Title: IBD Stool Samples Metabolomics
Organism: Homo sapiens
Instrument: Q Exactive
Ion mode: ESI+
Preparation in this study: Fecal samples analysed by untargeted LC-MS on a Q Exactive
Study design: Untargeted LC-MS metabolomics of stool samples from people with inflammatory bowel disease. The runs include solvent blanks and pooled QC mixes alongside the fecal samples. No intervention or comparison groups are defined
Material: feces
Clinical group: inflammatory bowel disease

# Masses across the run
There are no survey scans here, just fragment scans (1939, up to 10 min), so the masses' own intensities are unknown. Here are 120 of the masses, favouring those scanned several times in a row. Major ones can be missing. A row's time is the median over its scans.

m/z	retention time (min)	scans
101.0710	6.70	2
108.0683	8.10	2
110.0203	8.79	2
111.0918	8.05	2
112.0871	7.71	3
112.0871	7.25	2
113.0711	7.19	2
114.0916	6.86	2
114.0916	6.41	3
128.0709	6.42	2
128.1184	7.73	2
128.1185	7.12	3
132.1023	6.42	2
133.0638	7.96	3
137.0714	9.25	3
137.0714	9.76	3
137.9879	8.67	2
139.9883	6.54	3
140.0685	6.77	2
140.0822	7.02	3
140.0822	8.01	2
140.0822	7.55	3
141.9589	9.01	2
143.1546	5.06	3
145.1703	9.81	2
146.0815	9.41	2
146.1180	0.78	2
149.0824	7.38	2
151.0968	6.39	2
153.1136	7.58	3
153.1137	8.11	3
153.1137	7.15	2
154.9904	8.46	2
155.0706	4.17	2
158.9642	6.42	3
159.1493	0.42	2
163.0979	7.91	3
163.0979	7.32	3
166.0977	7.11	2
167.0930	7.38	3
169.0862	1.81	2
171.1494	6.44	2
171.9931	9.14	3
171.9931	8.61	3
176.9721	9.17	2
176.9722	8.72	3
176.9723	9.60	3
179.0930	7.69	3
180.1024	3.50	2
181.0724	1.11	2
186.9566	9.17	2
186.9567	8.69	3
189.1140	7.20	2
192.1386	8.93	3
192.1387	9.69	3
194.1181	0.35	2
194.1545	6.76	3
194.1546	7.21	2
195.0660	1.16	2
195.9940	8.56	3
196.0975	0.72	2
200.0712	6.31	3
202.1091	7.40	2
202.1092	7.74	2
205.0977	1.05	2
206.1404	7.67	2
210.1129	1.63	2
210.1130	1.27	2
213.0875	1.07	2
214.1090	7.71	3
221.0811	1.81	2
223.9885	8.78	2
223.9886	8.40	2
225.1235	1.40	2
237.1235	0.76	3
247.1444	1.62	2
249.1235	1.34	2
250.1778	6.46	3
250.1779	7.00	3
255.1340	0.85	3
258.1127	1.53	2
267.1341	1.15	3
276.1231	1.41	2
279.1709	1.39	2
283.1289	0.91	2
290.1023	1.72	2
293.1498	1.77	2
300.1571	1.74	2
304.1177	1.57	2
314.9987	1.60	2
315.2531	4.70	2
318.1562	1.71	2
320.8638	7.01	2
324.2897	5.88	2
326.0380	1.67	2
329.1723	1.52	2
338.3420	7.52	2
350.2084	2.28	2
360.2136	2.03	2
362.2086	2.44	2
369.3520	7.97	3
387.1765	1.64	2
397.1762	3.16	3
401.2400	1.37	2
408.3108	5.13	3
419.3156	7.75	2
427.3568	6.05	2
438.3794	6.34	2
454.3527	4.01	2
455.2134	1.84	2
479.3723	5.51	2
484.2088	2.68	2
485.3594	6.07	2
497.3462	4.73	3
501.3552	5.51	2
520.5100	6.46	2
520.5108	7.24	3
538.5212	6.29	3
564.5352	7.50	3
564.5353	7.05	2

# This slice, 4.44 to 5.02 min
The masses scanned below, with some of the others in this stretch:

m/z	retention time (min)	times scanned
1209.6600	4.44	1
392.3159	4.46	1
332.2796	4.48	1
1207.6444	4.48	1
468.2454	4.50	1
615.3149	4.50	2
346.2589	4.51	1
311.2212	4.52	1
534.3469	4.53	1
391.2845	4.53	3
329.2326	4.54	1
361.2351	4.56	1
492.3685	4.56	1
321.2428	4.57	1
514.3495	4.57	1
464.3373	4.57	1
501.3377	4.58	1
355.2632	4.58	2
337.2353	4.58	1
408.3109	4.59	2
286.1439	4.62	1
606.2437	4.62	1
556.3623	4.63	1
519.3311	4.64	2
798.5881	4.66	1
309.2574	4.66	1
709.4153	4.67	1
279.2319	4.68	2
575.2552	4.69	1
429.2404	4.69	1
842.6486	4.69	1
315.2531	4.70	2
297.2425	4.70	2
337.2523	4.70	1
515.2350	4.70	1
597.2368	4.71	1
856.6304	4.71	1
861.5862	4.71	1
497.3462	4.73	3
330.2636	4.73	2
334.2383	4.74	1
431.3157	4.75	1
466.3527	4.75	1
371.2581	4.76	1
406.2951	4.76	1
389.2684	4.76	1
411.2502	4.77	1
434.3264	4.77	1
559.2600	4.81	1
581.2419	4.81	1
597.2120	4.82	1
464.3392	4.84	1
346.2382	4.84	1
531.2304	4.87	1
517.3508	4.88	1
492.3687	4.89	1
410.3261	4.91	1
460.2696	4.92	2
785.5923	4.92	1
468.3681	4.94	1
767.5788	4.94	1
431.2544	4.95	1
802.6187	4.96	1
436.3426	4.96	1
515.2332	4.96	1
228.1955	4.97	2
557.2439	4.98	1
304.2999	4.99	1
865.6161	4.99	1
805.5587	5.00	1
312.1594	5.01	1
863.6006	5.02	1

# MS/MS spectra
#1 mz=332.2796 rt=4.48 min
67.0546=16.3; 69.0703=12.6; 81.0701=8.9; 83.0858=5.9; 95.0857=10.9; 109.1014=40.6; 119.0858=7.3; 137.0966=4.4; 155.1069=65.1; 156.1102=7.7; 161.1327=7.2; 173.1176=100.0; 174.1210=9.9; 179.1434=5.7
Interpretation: Ion C18H38NO4+, likely [M+NH4]+ of C18H34O4; structure open. (p = 0.86). Class: Fatty Acyls.
Peak assignments:
  67.0546: C5H7+
  69.0703: C5H9+
  81.0701: C6H9+
  83.0858: C6H11+
  95.0857: C7H11+
  109.1014: C8H13+
  119.0858: C9H11+
  137.0966: C9H13O+
  155.1069: C9H15O2+
  161.1327: C12H17+
  173.1176: C9H17O3+
  179.1434: C12H19O+

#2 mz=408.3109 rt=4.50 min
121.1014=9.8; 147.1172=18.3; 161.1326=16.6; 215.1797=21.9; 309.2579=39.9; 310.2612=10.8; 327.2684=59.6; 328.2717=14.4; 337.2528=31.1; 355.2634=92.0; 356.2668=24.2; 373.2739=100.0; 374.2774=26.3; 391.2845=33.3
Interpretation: The ion is C24H42NO4+. (p = 1.00). Class: Steroids and steroid derivatives.
Peak assignments:
  121.1014: C9H13+
  147.1172: C11H15+
  161.1326: C12H17+
  215.1797: C16H23+
  309.2579: C23H33+
  327.2684: C23H35O+
  337.2528: C24H33O+
  355.2634: C24H35O2+ (2 H2O + NH3 lost)
  373.2739: C24H37O3+ (H2O + NH3 lost)
  391.2845: C24H39O4+ (NH3 lost)

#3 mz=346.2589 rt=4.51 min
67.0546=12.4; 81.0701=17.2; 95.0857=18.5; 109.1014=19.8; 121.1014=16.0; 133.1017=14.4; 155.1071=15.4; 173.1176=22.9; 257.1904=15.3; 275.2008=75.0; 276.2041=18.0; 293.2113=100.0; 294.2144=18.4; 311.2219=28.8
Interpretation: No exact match. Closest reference: alprostadil, CCCCCC(O)C=CC1C(O)CC(=O)C1CCCCCCC(=O)O ([M+NH4]+ 372.2744), shifted by -26.0157 (-C2H2). Formula C18H32O5, [M+NH4]+. The formula is firmer than the structure.
Peak assignments:
  67.0546: C5H7+
  81.0701: C6H9+
  95.0857: C7H11+
  109.1014: C8H13+
  121.1014: C9H13+
  133.1017: C10H13+
  257.1904: C18H25O+
  275.2008: C18H27O2+
  293.2113: C18H29O3+ (2 H2O + NH3 lost)
  311.2219: C18H31O4+ (H2O + NH3 lost)

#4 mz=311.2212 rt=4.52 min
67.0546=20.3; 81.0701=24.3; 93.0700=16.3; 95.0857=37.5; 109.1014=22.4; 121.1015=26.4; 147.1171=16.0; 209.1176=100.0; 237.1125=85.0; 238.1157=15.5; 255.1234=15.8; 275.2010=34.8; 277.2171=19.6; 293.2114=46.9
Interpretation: Appears at about the same time as scan 3, and the two masses fit one molecule, C18H32O5, as [M+NH4]+ there and [M+H-H2O]+ here. That would make the ion C18H31O4+.
Peak assignments:
  67.0546: C5H7+
  81.0701: C6H9+
  93.0700: C7H9+
  95.0857: C7H11+
  109.1014: C8H13+
  121.1015: C9H13+
  147.1171: C11H15+
  209.1176: C12H17O3+
  275.2010: C18H27O2+ (2 H2O lost)
  293.2114: C18H29O3+ (H2O lost)

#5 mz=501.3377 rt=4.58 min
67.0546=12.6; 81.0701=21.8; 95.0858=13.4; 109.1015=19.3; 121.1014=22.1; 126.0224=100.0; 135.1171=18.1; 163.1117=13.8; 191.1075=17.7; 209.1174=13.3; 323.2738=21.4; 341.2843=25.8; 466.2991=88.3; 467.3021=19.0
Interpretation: [M+NH4]+ of C26H45NO5S; probably Taurolithocholic acid, CC(CCC(=O)NCCS(=O)(=O)O)C1CCC2C3CCC4CC(O)CCC4(C)C3CCC12C or a near isomer. (p = 0.90). Class: Steroids and steroid derivatives.
Structure candidates for C26H45NO5S [M+NH4]+, most likely first:
  0.40 Taurolithocholic acid, CC(CCC(=O)NCCS(=O)(=O)O)C1CCC2C3CCC4CC(O)CCC4(C)C3CCC12C
  0.03 CC(CCC(=O)NCCS(=O)(=O)O)C1CCC2C3CCC4CC(O)CCC4(C)C3CC(C)C12
  0.57 none of these
Peak assignments:
  67.0546: C5H7+
  81.0701: C6H9+
  95.0858: C7H11+
  109.1015: C8H13+
  121.1014: C9H13+
  126.0224: C2H8NO3S+
  135.1171: C10H15+
  163.1117: C11H15O+
  191.1075: C12H15O2+
  209.1174: C12H17O3+
  323.2738: C24H35+
  341.2843: C24H37O+
  466.2991: C26H44NO4S+ (H2O + NH3 lost)

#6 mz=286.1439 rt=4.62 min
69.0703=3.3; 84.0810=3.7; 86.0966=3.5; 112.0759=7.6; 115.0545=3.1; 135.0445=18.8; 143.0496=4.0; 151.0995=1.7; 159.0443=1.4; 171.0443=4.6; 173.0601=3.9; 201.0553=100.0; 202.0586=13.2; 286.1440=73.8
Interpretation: [M+H]+, C17H19NO3, O=C(C=CC=Cc1ccc2c(c1)OCO2)N1CCCCC1, Piperine [level 2].
Peak assignments:
  69.0703: C5H9+
  84.0810: C5H10N+ tetrahydropyridinium (piperidine type)
  86.0966: C5H12N+ from *N1CCCCC1
  112.0759: C6H10NO+ from *C(=O)N1CCCCC1
  115.0545: C9H7+
  135.0445: C8H7O2+
  143.0496: C10H7O+
  159.0443: C10H7O2+
  171.0443: C11H7O2+
  173.0601: C11H9O2+ from *C=CC=Cc1ccc2c(c1)OCO2
  201.0553: C12H9O3+ from *C(=O)C=CC=Cc1ccc2c(c1)OCO2
  286.1440: C17H20NO3+ (precursor)

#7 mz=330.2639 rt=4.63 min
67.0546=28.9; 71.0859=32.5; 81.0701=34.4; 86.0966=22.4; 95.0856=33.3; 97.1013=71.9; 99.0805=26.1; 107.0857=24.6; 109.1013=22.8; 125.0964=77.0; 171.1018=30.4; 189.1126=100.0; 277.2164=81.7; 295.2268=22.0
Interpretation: The ion is C18H36NO4+. (p = 1.00). Class: Fatty Acyls.
Peak assignments:
  67.0546: C5H7+
  71.0859: C5H11+
  81.0701: C6H9+
  95.0856: C7H11+
  97.1013: C7H13+
  99.0805: C6H11O+
  107.0857: C8H11+
  109.1013: C8H13+
  125.0964: C8H13O+
  171.1018: C9H15O3+
  189.1126: C9H17O4+
  277.2164: C18H29O2+ (2 H2O + NH3 lost)
  295.2268: C18H31O3+ (H2O + NH3 lost)

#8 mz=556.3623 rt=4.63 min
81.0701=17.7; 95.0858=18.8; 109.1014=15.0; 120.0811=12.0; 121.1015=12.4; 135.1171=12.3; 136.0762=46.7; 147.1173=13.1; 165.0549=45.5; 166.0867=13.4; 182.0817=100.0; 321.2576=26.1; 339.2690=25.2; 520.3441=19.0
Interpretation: [M+H]+ of C33H49NO6: Tyr-DCA, CC(CCC(=O)NC(Cc1ccc(O)cc1)C(=O)O)C1CCC2C3CCC4CC(O)CCC4(C)C3CC(O)C12C, or an isomer much like it. (p = 0.96). Class: Steroids and steroid derivatives.
Structure candidates for C33H49NO6 [M+H]+, most likely first:
  0.43 Tyr-DCA, CC(CCC(=O)NC(Cc1ccc(O)cc1)C(=O)O)C1CCC2C3CCC4CC(O)CCC4(C)C3CC(O)C12C
  0.08 Tyr-CDCA, CC(CCC(=O)NC(Cc1ccc(O)cc1)C(=O)O)C1CCC2C3C(O)CC4CC(O)CCC4(C)C3CCC12C
  0.49 none of these
Peak assignments:
  81.0701: C6H9+
  95.0858: C7H11+
  109.1014: C8H13+
  120.0811: C8H10N+
  121.1015: C9H13+
  135.1171: C10H15+
  136.0762: C8H10NO+
  147.1173: C11H15+
  165.0549: C9H9O3+
  166.0867: C9H12NO2+
  182.0817: C9H12NO3+
  321.2576: C24H33+
  339.2690: C24H35O+
  520.3441: C33H46NO4+ (2 H2O lost)

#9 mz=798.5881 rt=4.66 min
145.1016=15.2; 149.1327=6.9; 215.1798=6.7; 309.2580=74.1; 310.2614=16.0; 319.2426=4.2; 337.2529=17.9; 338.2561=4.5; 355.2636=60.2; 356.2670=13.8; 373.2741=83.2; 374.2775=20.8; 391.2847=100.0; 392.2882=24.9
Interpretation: The ion is C48H80NO8+. Another ion of the same compound would help confirm this. (p = 0.97).
Peak assignments:
  145.1016: C11H13+
  149.1327: C11H17+
  215.1798: C16H23+
  309.2580: C23H33+
  319.2426: C24H31+
  337.2529: C24H33O+
  355.2636: C24H35O2+
  373.2741: C24H37O3+
  391.2847: C24H39O4+

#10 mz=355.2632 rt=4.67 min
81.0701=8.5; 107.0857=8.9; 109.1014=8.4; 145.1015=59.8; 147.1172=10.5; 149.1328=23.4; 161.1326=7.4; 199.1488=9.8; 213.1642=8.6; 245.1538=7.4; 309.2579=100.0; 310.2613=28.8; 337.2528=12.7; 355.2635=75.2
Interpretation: The ion is C24H35O2+. (p = 1.00). Class: Steroids and steroid derivatives. May be an in-source fragment.
Peak assignments:
  81.0701: C6H9+
  107.0857: C8H11+
  109.1014: C8H13+
  145.1015: C11H13+
  147.1172: C11H15+
  149.1328: C11H17+
  161.1326: C12H17+
  199.1488: C15H19+
  213.1642: C16H21+
  245.1538: C16H21O2+
  309.2579: C23H33+ (CH2O2 lost)
  337.2528: C24H33O+ (H2O lost)
  355.2635: C24H35O2+ (precursor)

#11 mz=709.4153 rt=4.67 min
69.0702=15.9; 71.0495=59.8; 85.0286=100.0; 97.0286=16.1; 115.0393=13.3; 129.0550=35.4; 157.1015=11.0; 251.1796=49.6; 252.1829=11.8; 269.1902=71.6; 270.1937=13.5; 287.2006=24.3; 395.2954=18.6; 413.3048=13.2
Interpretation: Ranked ion formulas (unconfirmed): C38H61O12+, score 0.61. If right, neutral C38H60O12, [M+H]+. If C38H61O12+: fragments: 413.3048 C27H41O3+, 395.2954 C27H39O2+, 287.2006 C19H27O2+, 269.1902 C19H25O+, 251.1796 C19H23+, 157.1015 C12H13+, 129.0550 C6H9O3+, 115.0393 C5H7O3+, 97.0286 C5H5O2+, 85.0286 C4H5O2+, 71.0495 C4H7O+, 69.0702 C5H9+. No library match. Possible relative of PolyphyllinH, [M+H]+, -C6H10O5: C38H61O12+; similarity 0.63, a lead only.

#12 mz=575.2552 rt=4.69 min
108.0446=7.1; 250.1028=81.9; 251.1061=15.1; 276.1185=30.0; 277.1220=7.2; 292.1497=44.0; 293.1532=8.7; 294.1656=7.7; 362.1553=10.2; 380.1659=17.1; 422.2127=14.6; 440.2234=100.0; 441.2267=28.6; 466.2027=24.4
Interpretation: Formula C33H35FN2O6, ion [M+H]+. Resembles para-Hydroxyatorvastatin (CC(C)c1c(C(=O)Nc2ccc(O)cc2)c(-c2ccccc2)c(-c2ccc(F)cc2)n1CCC(O)CC(O)CC(=O)O) but not peak for peak; possibly an isomer. Alternative with the same formula: ortho-Hydroxyatorvastatin (CC(C)c1c(C(=O)Nc2ccccc2O)c(-c2ccccc2)c(-c2ccc(F)cc2)n1CCC(O)CC(O)CC(=O)O).
Peak assignments:
  108.0446: C6H6NO+
  250.1028: C17H13FN+
  276.1185: C19H15FN+
  292.1497: C20H19FN+
  294.1656: C20H21FN+

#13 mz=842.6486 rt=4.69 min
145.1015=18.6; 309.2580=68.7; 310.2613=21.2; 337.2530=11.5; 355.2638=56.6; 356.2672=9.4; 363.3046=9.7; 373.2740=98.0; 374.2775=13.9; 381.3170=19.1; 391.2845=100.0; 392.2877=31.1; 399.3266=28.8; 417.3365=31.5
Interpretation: Small ions: 145.1015 C11H13+. Formula: undetermined. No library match.

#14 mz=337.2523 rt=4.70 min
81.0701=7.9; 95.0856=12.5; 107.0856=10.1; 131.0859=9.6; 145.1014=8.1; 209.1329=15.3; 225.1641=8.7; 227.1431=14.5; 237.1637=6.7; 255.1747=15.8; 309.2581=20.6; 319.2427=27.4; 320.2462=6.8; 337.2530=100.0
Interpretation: The ion is C24H33O+. May be an in-source fragment. (p = 0.90).
Peak assignments:
  81.0701: C6H9+
  95.0856: C7H11+
  107.0856: C8H11+
  131.0859: C10H11+
  145.1014: C11H13+
  209.1329: C16H17+
  225.1641: C17H21+
  227.1431: C16H19O+
  237.1637: C18H21+
  255.1747: C18H23O+ (C6H10 lost)
  309.2581: C23H33+ (CO lost)
  319.2427: C24H31+ (H2O lost)
  337.2530: C24H33O+ (precursor)

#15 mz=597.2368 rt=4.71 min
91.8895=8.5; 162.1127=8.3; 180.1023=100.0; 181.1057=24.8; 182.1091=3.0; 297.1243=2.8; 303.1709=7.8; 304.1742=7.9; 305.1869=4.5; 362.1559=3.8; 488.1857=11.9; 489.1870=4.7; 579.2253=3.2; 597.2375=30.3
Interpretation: Elutes with scan 12, and together they fit one molecule, C33H35FN2O6, as [M+H]+ there and [M+Na]+ here. Likely para-Hydroxyatorvastatin, CC(C)c1c(C(=O)Nc2ccc(O)cc2)c(-c2ccccc2)c(-c2ccc(F)cc2)n1CCC(O)CC(O)CC(=O)O (C33H35FN2O6, [M+Na]+). (p = 0.78). Class: Pyrroles. Another ion of the same compound would help confirm this.
Peak assignments:
  162.1127: C7H16NO3+
  180.1023: C10H14NO2+
  597.2375: C33H35FN2NaO6+ (precursor)

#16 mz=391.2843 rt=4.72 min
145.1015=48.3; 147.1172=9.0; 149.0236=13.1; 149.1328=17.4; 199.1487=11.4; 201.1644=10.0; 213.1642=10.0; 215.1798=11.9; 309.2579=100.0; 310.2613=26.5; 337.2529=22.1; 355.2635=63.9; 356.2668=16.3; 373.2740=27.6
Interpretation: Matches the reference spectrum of 12-Ketolithocholic acid. Formula C24H38O4, ion [M+H]+, structure CC(CCC(=O)O)C1CCC2C3CCC4CC(O)CCC4(C)C3CC(=O)C12C. Isomers are not excluded. (Lipids and lipid-like molecules / Steroids and steroid derivatives).
Peak assignments:
  145.1015: C11H13+
  147.1172: C11H15+
  149.1328: C11H17+
  199.1487: C15H19+
  201.1644: C15H21+
  213.1642: C16H21+
  215.1798: C16H23+
  309.2579: C23H33+
  337.2529: C24H33O+ (3 H2O lost)
  355.2635: C24H35O2+ (2 H2O lost)
  373.2740: C24H37O3+ (H2O lost)

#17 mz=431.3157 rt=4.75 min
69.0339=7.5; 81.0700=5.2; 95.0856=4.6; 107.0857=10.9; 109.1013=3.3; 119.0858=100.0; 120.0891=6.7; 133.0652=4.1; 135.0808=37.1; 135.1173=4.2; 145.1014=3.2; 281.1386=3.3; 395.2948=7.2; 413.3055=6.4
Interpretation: The ion is C27H43O4+. (p = 0.98).
Peak assignments:
  69.0339: C4H5O+
  81.0700: C6H9+
  95.0856: C7H11+
  107.0857: C8H11+
  119.0858: C9H11+
  133.0652: C9H9O+
  135.0808: C9H11O+
  135.1173: C10H15+
  395.2948: C27H39O2+ (2 H2O lost)
  413.3055: C27H41O3+ (H2O lost)

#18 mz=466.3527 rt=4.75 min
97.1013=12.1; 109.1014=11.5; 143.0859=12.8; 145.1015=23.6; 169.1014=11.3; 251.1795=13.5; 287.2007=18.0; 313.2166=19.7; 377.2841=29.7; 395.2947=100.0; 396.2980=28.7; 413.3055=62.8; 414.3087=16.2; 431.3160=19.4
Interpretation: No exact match. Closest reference: trihydroxycholestanoic acid, CC(CCCC(C)C1CCC2C3C(O)CC4CC(O)CCC4(C)C3CC(O)C12C)C(=O)O ([M+NH4]+ 468.3684), shifted by -2.0157 (-H2). That gives C27H44O5 ([M+NH4]+). Treat the relationship as a lead only.
Peak assignments:
  97.1013: C7H13+
  109.1014: C8H13+
  143.0859: C11H11+
  145.1015: C11H13+
  169.1014: C13H13+
  251.1795: C19H23+
  377.2841: C27H37O+
  395.2947: C27H39O2+
  413.3055: C27H41O3+ (2 H2O + NH3 lost)
  431.3160: C27H43O4+ (H2O + NH3 lost)

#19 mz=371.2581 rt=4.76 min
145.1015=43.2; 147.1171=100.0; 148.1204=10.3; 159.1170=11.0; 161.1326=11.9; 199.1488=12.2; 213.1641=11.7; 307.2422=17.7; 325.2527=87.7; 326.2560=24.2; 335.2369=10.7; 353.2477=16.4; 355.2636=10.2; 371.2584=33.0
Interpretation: The ion is C24H35O3+. (p = 1.00). Class: Steroids and steroid derivatives.
Peak assignments:
  145.1015: C11H13+
  147.1171: C11H15+
  159.1170: C12H15+
  161.1326: C12H17+
  199.1488: C15H19+
  213.1641: C16H21+
  307.2422: C23H31+ (CH2O2 + H2O lost)
  325.2527: C23H33O+ (CH2O2 lost)
  335.2369: C24H31O+ (2 H2O lost)
  353.2477: C24H33O2+ (H2O lost)
  371.2584: C24H35O3+ (precursor)

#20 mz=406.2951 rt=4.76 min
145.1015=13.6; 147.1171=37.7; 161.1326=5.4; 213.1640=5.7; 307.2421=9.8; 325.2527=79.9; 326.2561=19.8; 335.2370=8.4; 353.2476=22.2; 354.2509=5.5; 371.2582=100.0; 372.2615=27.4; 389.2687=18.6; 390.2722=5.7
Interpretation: The ion is C24H40NO4+. (p = 1.00).
Peak assignments:
  145.1015: C11H13+
  147.1171: C11H15+
  161.1326: C12H17+
  213.1640: C16H21+
  307.2421: C23H31+
  325.2527: C23H33O+
  335.2370: C24H31O+
  353.2476: C24H33O2+ (2 H2O + NH3 lost)
  371.2582: C24H35O3+ (H2O + NH3 lost)
  389.2687: C24H37O4+ (NH3 lost)

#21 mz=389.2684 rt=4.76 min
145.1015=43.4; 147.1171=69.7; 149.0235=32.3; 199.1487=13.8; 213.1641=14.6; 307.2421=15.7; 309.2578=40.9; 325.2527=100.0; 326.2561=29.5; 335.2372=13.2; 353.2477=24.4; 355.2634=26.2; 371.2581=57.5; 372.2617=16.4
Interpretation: The ion is C24H37O4+. (p = 1.00). Class: Steroids and steroid derivatives.
Peak assignments:
  145.1015: C11H13+
  147.1171: C11H15+
  149.0235: C8H5O3+
  199.1487: C15H19+
  213.1641: C16H21+
  307.2421: C23H31+
  309.2578: C23H33+ (CH4O4 lost)
  325.2527: C23H33O+ (CH2O2 + H2O lost)
  335.2372: C24H31O+ (3 H2O lost)
  353.2477: C24H33O2+ (2 H2O lost)
  371.2581: C24H35O3+ (H2O lost)

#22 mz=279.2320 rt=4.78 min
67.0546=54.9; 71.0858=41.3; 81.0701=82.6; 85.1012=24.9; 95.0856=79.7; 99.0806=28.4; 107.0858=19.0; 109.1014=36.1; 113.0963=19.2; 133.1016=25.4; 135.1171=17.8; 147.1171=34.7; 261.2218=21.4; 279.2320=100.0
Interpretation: The ion is C18H31O2+. (p = 1.00).
Peak assignments:
  67.0546: C5H7+
  71.0858: C5H11+
  81.0701: C6H9+
  85.1012: C6H13+
  95.0856: C7H11+
  99.0806: C6H11O+
  107.0858: C8H11+
  109.1014: C8H13+
  113.0963: C7H13O+
  133.1016: C10H13+
  135.1171: C10H15+
  147.1171: C11H15+
  261.2218: C18H29O+ (H2O lost)
  279.2320: C18H31O2+ (precursor)

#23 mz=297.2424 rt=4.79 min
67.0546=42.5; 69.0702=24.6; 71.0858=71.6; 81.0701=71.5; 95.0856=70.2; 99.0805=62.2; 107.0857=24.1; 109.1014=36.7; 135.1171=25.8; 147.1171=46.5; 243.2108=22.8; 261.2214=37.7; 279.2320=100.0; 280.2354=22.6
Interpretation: The ion is C18H33O3+. (p = 1.00).
Peak assignments:
  67.0546: C5H7+
  69.0702: C5H9+
  71.0858: C5H11+
  81.0701: C6H9+
  95.0856: C7H11+
  99.0805: C6H11O+
  107.0857: C8H11+
  109.1014: C8H13+
  135.1171: C10H15+
  147.1171: C11H15+
  243.2108: C18H27+ (3 H2O lost)
  261.2214: C18H29O+ (2 H2O lost)
  279.2320: C18H31O2+ (H2O lost)

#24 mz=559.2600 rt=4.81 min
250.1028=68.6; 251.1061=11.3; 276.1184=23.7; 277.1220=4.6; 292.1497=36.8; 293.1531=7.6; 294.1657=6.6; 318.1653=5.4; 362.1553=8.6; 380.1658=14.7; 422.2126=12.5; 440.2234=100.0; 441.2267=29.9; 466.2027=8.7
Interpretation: Ion C33H36FN2O5+, likely [M+H]+ of C33H35FN2O5; structure open. (p = 1.00). Class: Pyrroles.
Peak assignments:
  250.1028: C17H13FN+
  276.1184: C19H15FN+
  292.1497: C20H19FN+
  294.1657: C20H21FN+
  318.1653: C22H21FN+

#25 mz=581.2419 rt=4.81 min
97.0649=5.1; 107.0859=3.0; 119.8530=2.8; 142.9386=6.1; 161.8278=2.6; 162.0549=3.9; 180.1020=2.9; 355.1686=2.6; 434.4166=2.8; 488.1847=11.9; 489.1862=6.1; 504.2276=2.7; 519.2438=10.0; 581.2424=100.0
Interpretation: Elutes with scan 24, and together they fit one molecule, C33H35FN2O5, as [M+H]+ there and [M+Na]+ here. The ion is then C33H35FN2NaO5+.
Structure candidates for C33H35FN2O5 [M+Na]+, most likely first:
  0.12 CC(C)n1c(CCC(O)CC(O)CC(=O)O)c(-c2ccc(F)cc2)c(-c2ccccc2)c1C(=O)Nc1ccccc1
  0.88 none of these
Peak assignments:
  97.0649: C6H9O+
  107.0859: C8H11+
  180.1020: C10H14NO2+
  519.2438: C32H33FN2NaO2+ (CH2O3 lost)
  581.2424: C33H35FN2NaO5+ (precursor)

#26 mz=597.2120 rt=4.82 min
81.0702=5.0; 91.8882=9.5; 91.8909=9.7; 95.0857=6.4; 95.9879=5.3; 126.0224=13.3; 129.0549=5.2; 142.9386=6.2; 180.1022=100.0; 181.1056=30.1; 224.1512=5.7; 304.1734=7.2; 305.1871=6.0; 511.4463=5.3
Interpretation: Small ions: 129.0549 C6H9O3+, 95.0857 C7H11+. Ranked ion formulas (unconfirmed): C27H37N2O11S+, score 0.09. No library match.

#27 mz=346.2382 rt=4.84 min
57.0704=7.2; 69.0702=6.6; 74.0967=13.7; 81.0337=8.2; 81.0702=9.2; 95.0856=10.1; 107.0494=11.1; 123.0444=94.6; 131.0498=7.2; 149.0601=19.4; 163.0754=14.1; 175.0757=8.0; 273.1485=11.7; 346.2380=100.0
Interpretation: Ion C21H32NO3+, likely [M+H]+ of C21H31NO3; structure open. (p = 0.95). Class: Phenols.
Structure candidates for C21H31NO3 [M+H]+, most likely first:
  0.21 CC(C)CNC(=O)C=CC=CCCCCCCc1ccc(O)c(O)c1 (in silico)
  0.79 none of these
Peak assignments:
  57.0704: C4H9+
  69.0702: C5H9+
  74.0967: C4H12N+
  81.0337: C5H5O+
  81.0702: C6H9+
  95.0856: C7H11+
  107.0494: C7H7O+
  123.0444: C7H7O2+
  131.0498: C9H7O+
  149.0601: C9H9O2+
  163.0754: C10H11O2+
  175.0757: C11H11O2+
  273.1485: C17H21O3+ (C4H11N lost)
  346.2380: C21H32NO3+ (precursor)

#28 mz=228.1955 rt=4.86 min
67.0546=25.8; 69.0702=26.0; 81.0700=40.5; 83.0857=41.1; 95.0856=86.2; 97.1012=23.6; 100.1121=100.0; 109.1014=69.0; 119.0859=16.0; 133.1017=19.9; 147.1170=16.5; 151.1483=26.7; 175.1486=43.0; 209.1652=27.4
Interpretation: The ion is C13H26NO2+. (p = 1.00).
Peak assignments:
  67.0546: C5H7+
  69.0702: C5H9+
  81.0700: C6H9+
  83.0857: C6H11+
  95.0856: C7H11+
  97.1012: C7H13+
  100.1121: C6H14N+
  109.1014: C8H13+
  119.0859: C9H11+
  133.1017: C10H13+
  147.1170: C11H15+
  151.1483: C11H19+ (C2H7NO2 lost)
  175.1486: C13H19+ (2 H2O + NH3 lost)

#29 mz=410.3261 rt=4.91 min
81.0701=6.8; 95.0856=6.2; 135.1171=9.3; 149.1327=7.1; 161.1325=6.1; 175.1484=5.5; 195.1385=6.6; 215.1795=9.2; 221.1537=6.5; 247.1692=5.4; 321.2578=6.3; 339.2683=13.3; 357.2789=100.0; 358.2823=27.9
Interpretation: Level 2: Deoxycholic acid | C24H40O4 | [M+NH4]+ | C1CC2(C)C(CCC3C2CC(O)C2(C)C(C(C)CCC(=O)O)CCC32)CC1O The spectrum does not separate it from ChenoDeoxyCholic acid (CC(CCC(=O)O)C1CCC2C3C(O)CC4CC(O)CCC4(C)C3CCC12C). Compound class: Lipids and lipid-like molecules / Steroids and steroid derivatives.
Peak assignments:
  81.0701: C6H9+
  95.0856: C7H11+
  135.1171: C10H15+
  149.1327: C11H17+
  161.1325: C12H17+
  175.1484: C13H19+
  195.1385: C12H19O2+
  215.1795: C16H23+
  221.1537: C14H21O2+
  321.2578: C24H33+
  339.2683: C24H35O+
  357.2789: C24H37O2+ (2 H2O + NH3 lost)

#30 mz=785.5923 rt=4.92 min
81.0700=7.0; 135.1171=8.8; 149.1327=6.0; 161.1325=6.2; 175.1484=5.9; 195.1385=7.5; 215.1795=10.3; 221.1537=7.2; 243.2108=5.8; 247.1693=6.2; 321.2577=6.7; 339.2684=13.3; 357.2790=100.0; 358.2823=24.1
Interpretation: Appears at about the same time as scan 29, and together they fit one molecule, C24H40O4, as [M+NH4]+ there and [2M+H]+ here. That would make the ion C48H81O8+.
Peak assignments:
  81.0700: C6H9+
  135.1171: C10H15+
  149.1327: C11H17+
  161.1325: C12H17+
  175.1484: C13H19+
  195.1385: C12H19O2+
  215.1795: C16H23+
  221.1537: C14H21O2+
  243.2108: C18H27+
  247.1693: C16H23O2+
  321.2577: C24H33+
  339.2684: C24H35O+
  357.2790: C24H37O2+

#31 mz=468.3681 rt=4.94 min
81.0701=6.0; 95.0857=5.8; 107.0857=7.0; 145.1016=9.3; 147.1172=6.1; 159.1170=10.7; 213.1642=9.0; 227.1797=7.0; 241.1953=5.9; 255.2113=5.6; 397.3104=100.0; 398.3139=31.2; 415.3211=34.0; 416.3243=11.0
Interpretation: trihydroxycholestanoic acid, C27H46O5, [M+NH4]+, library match (level 2). SMILES CC(CCCC(C)C1CCC2C3C(O)CC4CC(O)CCC4(C)C3CC(O)C12C)C(=O)O A positional isomer or stereoisomer could give the same spectrum. Class: Lipids and lipid-like molecules / Steroids and steroid derivatives.
Peak assignments:
  81.0701: C6H9+
  95.0857: C7H11+
  107.0857: C8H11+
  145.1016: C11H13+
  147.1172: C11H15+
  159.1170: C12H15+
  213.1642: C16H21+
  227.1797: C17H23+
  241.1953: C18H25+
  255.2113: C19H27+
  397.3104: C27H41O2+
  415.3211: C27H43O3+ (2 H2O + NH3 lost)

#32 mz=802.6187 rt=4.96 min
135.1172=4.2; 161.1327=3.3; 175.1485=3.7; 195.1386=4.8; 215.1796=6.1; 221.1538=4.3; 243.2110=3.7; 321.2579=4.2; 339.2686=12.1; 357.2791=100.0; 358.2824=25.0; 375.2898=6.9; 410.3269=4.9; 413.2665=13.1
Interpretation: Elutes with scan 29, and the two masses fit one molecule, C24H40O4, as [M+NH4]+ there and [2M+NH4]+ here. So this ion is probably C48H84NO8+.
Peak assignments:
  135.1172: C10H15+
  195.1386: C12H19O2+
  215.1796: C16H23+
  221.1538: C14H21O2+
  321.2579: C24H33+
  339.2686: C24H35O+
  357.2791: C24H37O2+
  375.2898: C24H39O3+
  410.3269: C24H44NO4+

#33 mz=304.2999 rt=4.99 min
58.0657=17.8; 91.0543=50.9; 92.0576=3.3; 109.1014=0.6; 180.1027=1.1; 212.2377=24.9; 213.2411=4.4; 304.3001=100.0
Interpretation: [M]+ of C21H38N: Benzododecinium, CCCCCCCCCCCC[N+](C)(C)Cc1ccccc1, or an isomer much like it. (p = 0.97). Class: Benzene and substituted derivatives.
Peak assignments:
  58.0657: C3H8N+
  91.0543: C7H7+
  212.2377: C14H30N+ (C7H8 lost)
  304.3001: C21H38N+ (precursor)

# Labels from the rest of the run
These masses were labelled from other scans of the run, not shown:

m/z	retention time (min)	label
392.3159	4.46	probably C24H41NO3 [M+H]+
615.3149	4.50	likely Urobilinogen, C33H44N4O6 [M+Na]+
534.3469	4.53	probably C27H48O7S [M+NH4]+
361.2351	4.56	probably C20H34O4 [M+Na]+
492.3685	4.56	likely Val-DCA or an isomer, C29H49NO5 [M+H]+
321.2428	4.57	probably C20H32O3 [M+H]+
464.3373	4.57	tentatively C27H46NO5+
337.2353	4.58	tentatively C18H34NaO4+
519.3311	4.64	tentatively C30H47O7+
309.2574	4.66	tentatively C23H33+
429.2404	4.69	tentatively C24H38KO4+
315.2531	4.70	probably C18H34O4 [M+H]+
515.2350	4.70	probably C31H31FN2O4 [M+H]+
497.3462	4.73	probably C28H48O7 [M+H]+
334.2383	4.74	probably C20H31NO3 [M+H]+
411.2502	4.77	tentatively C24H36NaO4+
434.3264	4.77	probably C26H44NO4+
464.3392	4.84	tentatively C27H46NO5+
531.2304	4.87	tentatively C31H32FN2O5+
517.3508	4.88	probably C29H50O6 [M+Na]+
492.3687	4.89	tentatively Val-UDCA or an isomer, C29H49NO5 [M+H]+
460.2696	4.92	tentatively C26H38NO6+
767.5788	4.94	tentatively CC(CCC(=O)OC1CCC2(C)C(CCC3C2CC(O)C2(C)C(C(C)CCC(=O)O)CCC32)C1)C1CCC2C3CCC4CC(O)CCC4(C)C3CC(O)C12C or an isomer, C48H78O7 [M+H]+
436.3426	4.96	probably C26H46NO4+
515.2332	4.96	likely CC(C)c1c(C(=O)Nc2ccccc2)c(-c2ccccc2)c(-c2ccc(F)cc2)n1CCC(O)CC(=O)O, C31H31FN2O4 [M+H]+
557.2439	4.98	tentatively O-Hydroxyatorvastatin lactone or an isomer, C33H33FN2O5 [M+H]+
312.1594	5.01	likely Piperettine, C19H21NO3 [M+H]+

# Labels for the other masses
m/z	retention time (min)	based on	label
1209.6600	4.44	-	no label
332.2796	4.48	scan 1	probably C18H34O4 [M+NH4]+
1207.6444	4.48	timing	probably [2M+Na]+ of the molecule that gives 615.3149 (likely Urobilinogen)
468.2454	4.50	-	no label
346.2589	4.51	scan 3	probably C18H32O5 [M+NH4]+
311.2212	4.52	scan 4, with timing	probably [M+H-H2O]+ of the molecule that gives 346.2589 (C18H32O5)
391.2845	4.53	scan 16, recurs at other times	putatively 12-Ketolithocholic acid, C24H38O4 [M+H]+ (perhaps background, or a peak's tail)
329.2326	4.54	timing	probably [M+H]+ of the molecule that gives 346.2589 (C18H32O5)
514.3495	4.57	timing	probably [M+Na]+ of the molecule that gives 492.3685 (likely Val-DCA or an isomer)
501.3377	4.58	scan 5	likely Taurolithocholic acid or an isomer, C26H45NO5S [M+NH4]+
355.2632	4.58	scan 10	C24H35O2+
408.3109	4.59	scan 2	C24H42NO4+
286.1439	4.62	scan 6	putatively Piperine, C17H19NO3 [M+H]+
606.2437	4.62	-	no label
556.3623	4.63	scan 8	Tyr-DCA or an isomer, C33H49NO6 [M+H]+
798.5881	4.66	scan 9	probably C48H80NO8+
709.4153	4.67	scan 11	no label
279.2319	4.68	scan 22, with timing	probably [M+H-2H2O]+ of the molecule that gives 315.2531 (C18H34O4)
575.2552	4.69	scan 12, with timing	probably [M+H]+ of the molecule that gives 597.2368 (likely para-Hydroxyatorvastatin)
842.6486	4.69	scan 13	no label
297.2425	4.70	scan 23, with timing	probably [M+H-H2O]+ of the molecule that gives 315.2531 (C18H34O4)
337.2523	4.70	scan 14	C24H33O+
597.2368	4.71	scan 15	likely para-Hydroxyatorvastatin, C33H35FN2O6 [M+Na]+
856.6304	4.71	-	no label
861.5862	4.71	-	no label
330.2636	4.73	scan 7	C18H36NO4+
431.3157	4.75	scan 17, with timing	probably [M+H-H2O]+ of the molecule that gives 466.3527 (C27H44O5)
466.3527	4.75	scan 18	probably C27H44O5 [M+NH4]+
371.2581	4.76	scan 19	C24H35O3+
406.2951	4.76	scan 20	C24H40NO4+
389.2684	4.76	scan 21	C24H37O4+
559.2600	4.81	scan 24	probably C33H35FN2O5 [M+H]+
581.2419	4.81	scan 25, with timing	probably [M+Na]+ of the molecule that gives 559.2600 (C33H35FN2O5)
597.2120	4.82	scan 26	no label
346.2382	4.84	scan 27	probably C21H31NO3 [M+H]+
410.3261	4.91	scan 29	putatively Deoxycholic acid or an isomer, C24H40O4 [M+NH4]+
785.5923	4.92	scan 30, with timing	probably [2M+H]+ of the molecule that gives 410.3261 (putatively Deoxycholic acid or an isomer)
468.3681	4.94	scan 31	putatively trihydroxycholestanoic acid, C27H46O5 [M+NH4]+
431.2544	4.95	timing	probably [M+K]+ of the molecule that gives 410.3261 (putatively Deoxycholic acid or an isomer)
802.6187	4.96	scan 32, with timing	probably [2M+NH4]+ of the molecule that gives 410.3261 (putatively Deoxycholic acid or an isomer)
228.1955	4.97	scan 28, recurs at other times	C13H26NO2+ (perhaps background, or a peak's tail)
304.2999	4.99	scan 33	Benzododecinium or an isomer, C21H38N [M]+, usually a lab contaminant
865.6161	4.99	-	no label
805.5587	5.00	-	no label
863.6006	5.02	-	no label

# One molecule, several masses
- At 4.50 min, 2 masses probably come from one molecule, likely Urobilinogen (C33H44N4O6): 615.3149 [M+Na]+ and 1207.6444 [2M+Na]+.
- At 4.51 min, 3 masses probably come from one molecule, C18H32O5: 346.2589 [M+NH4]+, 329.2326 [M+H]+ and 311.2212 [M+H-H2O]+.
- At 4.56 min, 2 masses probably come from one molecule, likely Val-DCA or an isomer (C29H49NO5): 492.3685 [M+H]+ and 514.3495 [M+Na]+.
- At 4.70 min, 3 masses probably come from one molecule, C18H34O4: 315.2531 [M+H]+, 297.2425 [M+H-H2O]+ and 279.2319 [M+H-2H2O]+.
- At 4.71 min, 2 masses probably come from one molecule, likely para-Hydroxyatorvastatin (C33H35FN2O6): 597.2368 [M+Na]+ and 575.2552 [M+H]+.
- At 4.75 min, 2 masses probably come from one molecule, C27H44O5: 466.3527 [M+NH4]+ and 431.3157 [M+H-H2O]+.
- At 4.81 min, 2 masses probably come from one molecule, C33H35FN2O5: 559.2600 [M+H]+ and 581.2419 [M+Na]+.
- At 4.91 min, 4 masses probably come from one molecule, putatively Deoxycholic acid or an isomer (C24H40O4): 410.3261 [M+NH4]+, 431.2544 [M+K]+, 785.5923 [2M+H]+ and 802.6187 [2M+NH4]+.